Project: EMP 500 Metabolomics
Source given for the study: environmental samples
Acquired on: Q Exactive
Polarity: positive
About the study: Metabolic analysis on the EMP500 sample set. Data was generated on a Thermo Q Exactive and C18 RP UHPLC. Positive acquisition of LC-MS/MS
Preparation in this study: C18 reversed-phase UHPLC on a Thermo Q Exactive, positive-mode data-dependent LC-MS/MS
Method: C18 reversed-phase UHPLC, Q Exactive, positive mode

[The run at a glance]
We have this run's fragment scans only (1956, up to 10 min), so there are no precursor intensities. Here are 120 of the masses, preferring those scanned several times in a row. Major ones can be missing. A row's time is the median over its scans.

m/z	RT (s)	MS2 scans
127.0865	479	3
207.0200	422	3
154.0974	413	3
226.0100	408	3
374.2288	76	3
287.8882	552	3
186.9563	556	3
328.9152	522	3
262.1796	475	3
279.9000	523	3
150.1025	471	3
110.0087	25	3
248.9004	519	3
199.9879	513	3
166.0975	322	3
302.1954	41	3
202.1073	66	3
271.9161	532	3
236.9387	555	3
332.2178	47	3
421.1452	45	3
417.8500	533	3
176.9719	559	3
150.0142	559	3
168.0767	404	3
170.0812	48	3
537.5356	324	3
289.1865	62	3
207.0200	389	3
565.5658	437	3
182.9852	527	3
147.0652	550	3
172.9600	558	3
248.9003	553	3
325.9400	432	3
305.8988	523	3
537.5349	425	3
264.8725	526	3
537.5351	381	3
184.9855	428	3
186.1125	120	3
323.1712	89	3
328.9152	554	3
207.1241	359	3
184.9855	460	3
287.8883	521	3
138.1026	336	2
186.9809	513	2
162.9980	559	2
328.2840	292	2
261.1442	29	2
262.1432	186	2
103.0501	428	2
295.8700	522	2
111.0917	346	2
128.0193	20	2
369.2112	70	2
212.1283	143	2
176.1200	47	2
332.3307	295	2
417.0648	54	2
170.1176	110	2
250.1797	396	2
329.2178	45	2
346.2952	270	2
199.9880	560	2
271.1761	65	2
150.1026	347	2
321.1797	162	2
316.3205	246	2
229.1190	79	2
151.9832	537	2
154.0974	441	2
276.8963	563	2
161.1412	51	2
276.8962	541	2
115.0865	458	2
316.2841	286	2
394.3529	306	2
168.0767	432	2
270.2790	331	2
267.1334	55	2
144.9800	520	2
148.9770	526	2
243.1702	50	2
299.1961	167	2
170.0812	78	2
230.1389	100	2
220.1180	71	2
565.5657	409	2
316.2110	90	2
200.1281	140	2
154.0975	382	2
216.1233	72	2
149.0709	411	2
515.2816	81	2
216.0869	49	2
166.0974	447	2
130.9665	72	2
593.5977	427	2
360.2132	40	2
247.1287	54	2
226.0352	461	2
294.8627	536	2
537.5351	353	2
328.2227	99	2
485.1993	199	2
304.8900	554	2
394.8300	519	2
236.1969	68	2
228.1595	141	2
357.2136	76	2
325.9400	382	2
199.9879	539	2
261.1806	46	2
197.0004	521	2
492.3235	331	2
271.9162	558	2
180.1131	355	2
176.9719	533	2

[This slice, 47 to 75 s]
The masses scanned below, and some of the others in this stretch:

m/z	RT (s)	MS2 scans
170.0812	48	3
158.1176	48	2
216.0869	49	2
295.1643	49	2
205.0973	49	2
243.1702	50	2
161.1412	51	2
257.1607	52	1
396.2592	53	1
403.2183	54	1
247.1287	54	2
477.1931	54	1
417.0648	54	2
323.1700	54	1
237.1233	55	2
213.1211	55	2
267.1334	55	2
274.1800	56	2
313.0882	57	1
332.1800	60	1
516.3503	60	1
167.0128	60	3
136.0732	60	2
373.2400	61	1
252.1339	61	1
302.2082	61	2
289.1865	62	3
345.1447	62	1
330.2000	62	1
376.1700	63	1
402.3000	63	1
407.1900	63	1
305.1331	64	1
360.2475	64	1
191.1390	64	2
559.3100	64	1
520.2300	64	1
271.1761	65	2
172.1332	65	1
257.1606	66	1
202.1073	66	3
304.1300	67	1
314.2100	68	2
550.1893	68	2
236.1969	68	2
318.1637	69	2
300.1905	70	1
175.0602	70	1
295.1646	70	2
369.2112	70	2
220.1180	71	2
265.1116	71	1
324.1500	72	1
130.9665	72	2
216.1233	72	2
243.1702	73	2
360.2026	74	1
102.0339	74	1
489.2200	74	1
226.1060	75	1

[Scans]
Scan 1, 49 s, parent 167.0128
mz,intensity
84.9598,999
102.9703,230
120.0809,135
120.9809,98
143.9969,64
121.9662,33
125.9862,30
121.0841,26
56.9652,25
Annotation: Probably not a sample metabolite as such: calcium adduct ion, CaC5H7N2O2+.

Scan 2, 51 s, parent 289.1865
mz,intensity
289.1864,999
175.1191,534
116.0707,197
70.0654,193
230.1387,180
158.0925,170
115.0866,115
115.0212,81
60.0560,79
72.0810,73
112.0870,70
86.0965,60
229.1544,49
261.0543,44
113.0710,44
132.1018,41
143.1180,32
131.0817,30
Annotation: Fragment formulas: 230.1387 C11H20NO4+, 175.1191 C6H15N4O2+, 158.0925 C6H12N3O2+, 116.0707 C5H10NO2+, 115.0866 C5H11N2O+, 70.0654 C4H8N+. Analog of C4:0 N-Acyl Arginine (CCCC(=O)NC(CCCN=C(N)N)C(=O)O); mass difference +44.0262, +C2H4O. That gives C12H24N4O4 ([M+H]+). The formula is firmer than the structure.

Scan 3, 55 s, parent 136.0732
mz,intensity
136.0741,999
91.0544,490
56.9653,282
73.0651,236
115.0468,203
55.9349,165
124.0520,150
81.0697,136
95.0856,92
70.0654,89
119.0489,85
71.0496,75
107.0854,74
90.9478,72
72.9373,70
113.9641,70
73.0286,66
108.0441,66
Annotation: Ion formula C6H11NNaO+; adduct and structure open. Another ion of the same compound would help confirm this.

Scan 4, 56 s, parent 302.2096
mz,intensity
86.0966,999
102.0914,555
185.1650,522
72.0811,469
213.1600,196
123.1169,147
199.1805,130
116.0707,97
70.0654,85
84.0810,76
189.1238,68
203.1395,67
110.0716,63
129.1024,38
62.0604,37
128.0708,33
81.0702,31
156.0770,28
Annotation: Tentative composition C14H28N3O4+.
Ranked candidates for C14H27N3O4 [M+H]+: Leu-Val-Ala, CC(C)CC(N)C(=O)NC(C(=O)NC(C)C(=O)O)C(C)C: 9%; Leu-Ala-Val, CC(C)CC(N)C(=O)NC(C)C(=O)NC(C(=O)O)C(C)C: 8%; Ile-Val-Ala, CCC(C)C(N)C(=O)NC(C(=O)NC(C)C(=O)O)C(C)C: 6%; Val-Leu-Ala, CC(C)CC(NC(=O)C(N)C(C)C)C(=O)NC(C)C(=O)O: 6%; Val-Ile-Ala, CCC(C)C(NC(=O)C(N)C(C)C)C(=O)NC(C)C(=O)O: 6%; not listed: 65%

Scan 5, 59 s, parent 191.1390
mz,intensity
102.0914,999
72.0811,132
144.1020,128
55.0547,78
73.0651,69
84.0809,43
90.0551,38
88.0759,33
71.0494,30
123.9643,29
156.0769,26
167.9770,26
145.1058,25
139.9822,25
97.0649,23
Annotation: Ion formula C8H19N2O3+; adduct and structure open.

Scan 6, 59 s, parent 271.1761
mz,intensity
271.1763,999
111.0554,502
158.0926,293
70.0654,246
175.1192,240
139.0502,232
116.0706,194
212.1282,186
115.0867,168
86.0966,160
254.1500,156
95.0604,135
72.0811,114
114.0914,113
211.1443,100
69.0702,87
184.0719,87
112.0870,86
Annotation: Elutes with scan 2, and the two masses fit one molecule, C12H24N4O4, as [M+H]+ there and [M+H-H2O]+ here. So this ion is probably C12H23N4O3+.

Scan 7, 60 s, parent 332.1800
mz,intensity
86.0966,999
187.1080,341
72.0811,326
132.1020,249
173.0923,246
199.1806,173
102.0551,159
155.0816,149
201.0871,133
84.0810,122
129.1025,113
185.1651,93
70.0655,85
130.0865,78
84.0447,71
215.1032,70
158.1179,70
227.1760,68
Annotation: Likely formula C14H25N3O6 ([M+H]+, ion C14H26N3O6+).

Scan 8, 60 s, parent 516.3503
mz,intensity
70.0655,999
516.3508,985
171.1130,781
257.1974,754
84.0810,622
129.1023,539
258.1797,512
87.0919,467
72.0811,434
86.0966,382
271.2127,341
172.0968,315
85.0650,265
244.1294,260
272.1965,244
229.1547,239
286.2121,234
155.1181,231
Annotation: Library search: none. No formula scored well. Small ions: 129.1023 C6H13N2O+, 87.0919 C4H11N2+, 84.0810 C5H10N+, 72.0811 C4H10N+, 70.0655 C4H8N+. Commonly read as 84.0810 (lysine or pipecolate immonium), 70.0655 (proline immonium), though other structures fit.

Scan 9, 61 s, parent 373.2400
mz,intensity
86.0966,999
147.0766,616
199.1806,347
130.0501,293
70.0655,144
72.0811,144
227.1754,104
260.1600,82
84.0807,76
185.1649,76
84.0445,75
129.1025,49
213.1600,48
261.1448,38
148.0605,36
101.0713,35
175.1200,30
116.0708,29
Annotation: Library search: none. No formula scored well. Small ions: 147.0766 C5H11N2O3+, 130.0501 C5H8NO3+, 86.0966 C5H12N+, 72.0811 C4H10N+, 70.0655 C4H8N+. Commonly read as 86.0966 (leucine or isoleucine immonium), though other structures fit.

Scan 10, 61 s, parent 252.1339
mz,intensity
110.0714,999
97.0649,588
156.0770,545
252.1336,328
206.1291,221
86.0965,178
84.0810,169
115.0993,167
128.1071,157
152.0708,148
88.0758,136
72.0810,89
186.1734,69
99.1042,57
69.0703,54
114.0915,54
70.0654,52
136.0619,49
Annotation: Assigned ions: 206.1291 C11H16N3O+, 156.0770 C6H10N3O2+, 110.0714 C5H8N3+, 97.0649 C6H9O+. Likely formula C12H17N3O3 ([M+H]+, ion C12H18N3O3+). Class: Carboxylic acids and derivatives.
Ranked candidates for C12H17N3O3 [M+H]+: CC1(C)CC1C(=O)NC(Cc1cnc[nH]1)C(=O)O: 6%; CCCC=CC(=O)NC(Cc1cnc[nH]1)C(=O)O (in silico): 5%; not listed: 89%

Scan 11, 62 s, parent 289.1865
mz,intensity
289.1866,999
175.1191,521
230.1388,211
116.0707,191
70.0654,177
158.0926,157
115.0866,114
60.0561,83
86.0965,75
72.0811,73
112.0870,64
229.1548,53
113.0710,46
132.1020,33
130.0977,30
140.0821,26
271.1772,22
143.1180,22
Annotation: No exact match. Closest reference: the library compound, CCC(=O)NC(CCCN=C(N)N)C(=O)O ([M+H]+ 231.1452), shifted by +58.0419 (+C3H6O). Formula C12H24N4O4, [M+H]+. The formula is firmer than the structure.

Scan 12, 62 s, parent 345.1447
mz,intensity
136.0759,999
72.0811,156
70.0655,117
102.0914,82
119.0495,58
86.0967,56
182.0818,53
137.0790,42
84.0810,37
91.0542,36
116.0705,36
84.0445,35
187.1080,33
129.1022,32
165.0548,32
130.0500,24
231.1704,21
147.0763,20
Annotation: Level 3: C18H20N2O5 | [M+H]+ | Tyr-Tyr or isomer | NC(Cc1ccc(O)cc1)C(O)=NC(Cc1ccc(O)cc1)C(=O)O. Compound class: Organic acids and derivatives / Carboxylic acids and derivatives.

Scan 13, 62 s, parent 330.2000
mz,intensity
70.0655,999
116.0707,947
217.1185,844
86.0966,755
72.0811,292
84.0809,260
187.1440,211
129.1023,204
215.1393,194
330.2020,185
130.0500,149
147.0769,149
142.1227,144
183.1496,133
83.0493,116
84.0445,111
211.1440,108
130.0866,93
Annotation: Tentatively Ile-Thr-Pro, CCC(C)C(N)C(=O)NC(C(=O)N1CCCC1C(=O)O)C(C)O or a related isomer (C15H27N3O5, [M+H]+). Class: Carboxylic acids and derivatives.
Ranked candidates for C15H27N3O5 [M+H]+: Ile-Thr-Pro, CCC(C)C(N)C(=O)NC(C(=O)N1CCCC1C(=O)O)C(C)O: 9%; Leu-Thr-Pro, CC(C)CC(N)C(=O)NC(C(=O)N1CCCC1C(=O)O)C(C)O: 7%; not listed: 84%

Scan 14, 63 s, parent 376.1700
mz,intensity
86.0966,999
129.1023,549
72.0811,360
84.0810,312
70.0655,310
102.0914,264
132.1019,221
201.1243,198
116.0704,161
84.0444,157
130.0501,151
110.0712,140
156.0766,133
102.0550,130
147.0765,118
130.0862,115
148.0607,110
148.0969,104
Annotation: Likely formula C15H25N3O8 ([M+H]+, ion C15H26N3O8+). This scan alone may not settle the call.
Ranked candidates for C15H25N3O8 [M+H]+: Asp-Glu-Ile, CCC(C)C(NC(=O)C(CCC(=O)O)NC(=O)C(N)CC(=O)O)C(=O)O: 10%; Asp-Glu-Leu, CC(C)CC(NC(=O)C(CCC(=O)O)NC(=O)C(N)CC(=O)O)C(=O)O: 8%; Glu-Asp-Leu, CC(C)CC(NC(=O)C(CC(=O)O)NC(=O)C(N)CCC(=O)O)C(=O)O: 3%; not listed: 79%

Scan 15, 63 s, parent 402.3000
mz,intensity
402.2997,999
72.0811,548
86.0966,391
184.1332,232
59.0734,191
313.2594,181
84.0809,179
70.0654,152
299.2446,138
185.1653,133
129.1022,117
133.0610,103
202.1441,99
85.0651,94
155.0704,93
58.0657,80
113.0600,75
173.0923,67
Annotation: Tentative composition C25H40NO3+.

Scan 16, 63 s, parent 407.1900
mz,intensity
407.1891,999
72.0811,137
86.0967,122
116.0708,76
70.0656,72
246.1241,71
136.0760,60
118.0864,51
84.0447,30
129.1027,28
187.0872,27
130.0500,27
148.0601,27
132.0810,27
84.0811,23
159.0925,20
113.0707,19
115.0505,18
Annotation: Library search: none. No formula scored well. Small ions: 136.0760 C8H10NO+, 116.0708 C5H10NO2+, 86.0967 C5H12N+, 72.0811 C4H10N+, 70.0656 C4H8N+. Commonly read as 136.0760 (tyrosine immonium), 86.0967 (leucine or isoleucine immonium), 70.0656 (proline immonium), though other structures fit.

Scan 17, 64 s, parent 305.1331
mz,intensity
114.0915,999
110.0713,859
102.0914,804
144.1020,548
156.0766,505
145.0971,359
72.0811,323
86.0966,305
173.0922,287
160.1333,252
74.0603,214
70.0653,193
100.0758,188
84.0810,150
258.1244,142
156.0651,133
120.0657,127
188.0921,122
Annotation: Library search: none. No formula scored well. Mass differences fit C5H8O4 to 173.0922. Small ions: 156.0766 C6H10N3O2+, 144.1020 C7H14NO2+, 114.0915 C6H12NO+, 110.0713 C5H8N3+, 102.0914 C5H12NO+. Commonly read as 110.0713 (histidine immonium), though other structures fit.

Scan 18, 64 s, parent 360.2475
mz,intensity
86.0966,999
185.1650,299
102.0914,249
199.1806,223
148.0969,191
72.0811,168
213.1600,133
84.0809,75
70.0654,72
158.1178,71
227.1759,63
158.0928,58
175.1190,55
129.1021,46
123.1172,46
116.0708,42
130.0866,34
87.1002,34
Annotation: Likely formula C17H33N3O5 ([M+H]+, ion C17H34N3O5+).

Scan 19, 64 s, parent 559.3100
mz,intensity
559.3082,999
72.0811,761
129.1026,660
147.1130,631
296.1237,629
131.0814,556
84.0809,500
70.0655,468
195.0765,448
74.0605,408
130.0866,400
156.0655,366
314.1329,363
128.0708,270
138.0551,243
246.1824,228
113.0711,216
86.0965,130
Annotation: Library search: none. No formula scored well. Small ions: 147.1130 C6H15N2O2+, 131.0814 C5H11N2O2+, 129.1026 C6H13N2O+, 84.0809 C5H10N+, 72.0811 C4H10N+. Commonly read as 84.0809 (lysine or pipecolate immonium), though other structures fit.

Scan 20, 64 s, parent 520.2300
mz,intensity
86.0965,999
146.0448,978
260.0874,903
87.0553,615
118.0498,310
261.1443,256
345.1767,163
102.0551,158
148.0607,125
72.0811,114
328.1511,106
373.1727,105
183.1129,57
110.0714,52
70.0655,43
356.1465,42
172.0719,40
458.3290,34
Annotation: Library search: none. No formula scored well. Small ions: 118.0498 C4H8NO3+, 102.0551 C4H8NO2+, 87.0553 C3H7N2O+, 86.0965 C5H12N+, 72.0811 C4H10N+. Commonly read as 86.0965 (leucine or isoleucine immonium), though other structures fit.

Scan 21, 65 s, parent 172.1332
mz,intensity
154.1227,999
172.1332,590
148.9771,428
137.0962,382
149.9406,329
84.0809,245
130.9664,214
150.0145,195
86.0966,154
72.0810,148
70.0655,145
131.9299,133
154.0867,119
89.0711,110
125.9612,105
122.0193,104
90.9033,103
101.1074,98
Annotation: Likely gabapentin, NCC1(CC(=O)O)CCCCC1 (C9H17NO2, [M+H]+).
Ranked candidates for C9H17NO2 [M+H]+: gabapentin, NCC1(CC(=O)O)CCCCC1: 79%; not listed: 21%

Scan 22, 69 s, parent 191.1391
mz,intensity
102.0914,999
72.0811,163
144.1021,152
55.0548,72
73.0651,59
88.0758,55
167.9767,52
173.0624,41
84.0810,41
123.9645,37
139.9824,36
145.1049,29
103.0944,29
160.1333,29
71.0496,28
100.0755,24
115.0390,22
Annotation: Assigned product ions: 144.1021 C7H14NO2+, 102.0914 C5H12NO+, 72.0811 C4H10N+, 55.0548 C4H7+. Ion formula C8H19N2O3+; adduct and structure open.

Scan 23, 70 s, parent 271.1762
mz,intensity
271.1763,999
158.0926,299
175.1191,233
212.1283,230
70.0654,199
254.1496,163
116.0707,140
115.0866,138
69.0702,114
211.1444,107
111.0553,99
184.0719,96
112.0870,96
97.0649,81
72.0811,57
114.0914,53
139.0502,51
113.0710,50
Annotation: This mass peaks at the same time as that of scan 2, and the two masses fit one molecule, C12H24N4O4, as [M+H]+ there and [M+H-H2O]+ here. The ion is then C12H23N4O3+.

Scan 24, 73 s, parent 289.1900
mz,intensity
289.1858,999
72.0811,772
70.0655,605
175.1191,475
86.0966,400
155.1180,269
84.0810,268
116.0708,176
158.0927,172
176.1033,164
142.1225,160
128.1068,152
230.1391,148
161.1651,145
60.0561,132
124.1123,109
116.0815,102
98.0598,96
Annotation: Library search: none. No formula scored well. Small ions: 155.1180 C8H15N2O+, 86.0966 C5H12N+, 84.0810 C5H10N+, 72.0811 C4H10N+, 70.0655 C4H8N+. Commonly read as 86.0966 (leucine or isoleucine immonium), 84.0810 (lysine or pipecolate immonium), 70.0655 (proline immonium), though other structures fit.

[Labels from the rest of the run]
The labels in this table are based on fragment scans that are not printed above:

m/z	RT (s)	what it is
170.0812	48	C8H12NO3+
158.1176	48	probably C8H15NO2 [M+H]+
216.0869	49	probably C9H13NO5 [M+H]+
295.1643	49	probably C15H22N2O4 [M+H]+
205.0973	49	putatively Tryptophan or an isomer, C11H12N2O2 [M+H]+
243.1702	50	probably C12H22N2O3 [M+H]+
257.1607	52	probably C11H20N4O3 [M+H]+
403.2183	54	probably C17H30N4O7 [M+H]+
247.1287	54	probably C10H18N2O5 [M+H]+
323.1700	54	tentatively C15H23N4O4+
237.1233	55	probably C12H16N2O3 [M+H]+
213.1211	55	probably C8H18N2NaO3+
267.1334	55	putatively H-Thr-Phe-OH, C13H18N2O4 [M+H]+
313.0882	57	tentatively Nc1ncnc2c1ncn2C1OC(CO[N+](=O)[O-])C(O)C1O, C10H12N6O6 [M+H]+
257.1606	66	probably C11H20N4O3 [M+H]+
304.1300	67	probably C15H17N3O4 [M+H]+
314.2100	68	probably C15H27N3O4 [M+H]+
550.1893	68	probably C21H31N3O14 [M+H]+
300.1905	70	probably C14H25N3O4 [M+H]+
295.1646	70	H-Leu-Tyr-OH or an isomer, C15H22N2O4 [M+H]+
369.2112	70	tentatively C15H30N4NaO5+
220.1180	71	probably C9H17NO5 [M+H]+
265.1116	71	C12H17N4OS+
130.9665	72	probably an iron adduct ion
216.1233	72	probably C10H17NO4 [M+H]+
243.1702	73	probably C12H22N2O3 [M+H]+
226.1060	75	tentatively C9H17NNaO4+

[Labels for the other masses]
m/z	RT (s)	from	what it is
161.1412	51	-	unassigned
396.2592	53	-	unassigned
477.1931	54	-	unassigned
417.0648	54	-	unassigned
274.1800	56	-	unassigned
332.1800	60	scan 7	probably C14H25N3O6 [M+H]+
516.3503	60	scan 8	unassigned
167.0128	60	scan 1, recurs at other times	probably a calcium adduct ion (perhaps background, or a peak's tail)
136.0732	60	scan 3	probably C6H11NNaO+
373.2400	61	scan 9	unassigned
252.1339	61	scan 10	probably C12H17N3O3 [M+H]+
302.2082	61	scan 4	tentatively C14H28N3O4+
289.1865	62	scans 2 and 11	probably C12H24N4O4 [M+H]+
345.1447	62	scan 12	tentatively Tyr-Tyr or an isomer, C18H20N2O5 [M+H]+
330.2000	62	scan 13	tentatively Ile-Thr-Pro or an isomer, C15H27N3O5 [M+H]+
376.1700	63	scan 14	probably C15H25N3O8 [M+H]+
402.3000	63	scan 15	tentatively C25H40NO3+
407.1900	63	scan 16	unassigned
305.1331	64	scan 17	unassigned
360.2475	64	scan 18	probably C17H33N3O5 [M+H]+
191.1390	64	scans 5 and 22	C8H19N2O3+
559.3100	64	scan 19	unassigned
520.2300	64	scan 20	unassigned
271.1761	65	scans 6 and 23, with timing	probably [M+H-H2O]+ of the molecule that gives 289.1865 (C12H24N4O4)
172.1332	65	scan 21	likely gabapentin, C9H17NO2 [M+H]+
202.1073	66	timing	probably [M+H-H2O]+ of the molecule that gives 220.1180 (C9H17NO5)
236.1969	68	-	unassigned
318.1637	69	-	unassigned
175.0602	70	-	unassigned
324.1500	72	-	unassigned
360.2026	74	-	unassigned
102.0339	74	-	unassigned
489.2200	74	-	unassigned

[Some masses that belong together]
- At 62 s, 2 masses probably come from one molecule, C12H24N4O4: 289.1865 [M+H]+ and 271.1761 [M+H-H2O]+.
- At 71 s, 2 masses probably come from one molecule, C9H17NO5: 220.1180 [M+H]+ and 202.1073 [M+H-H2O]+.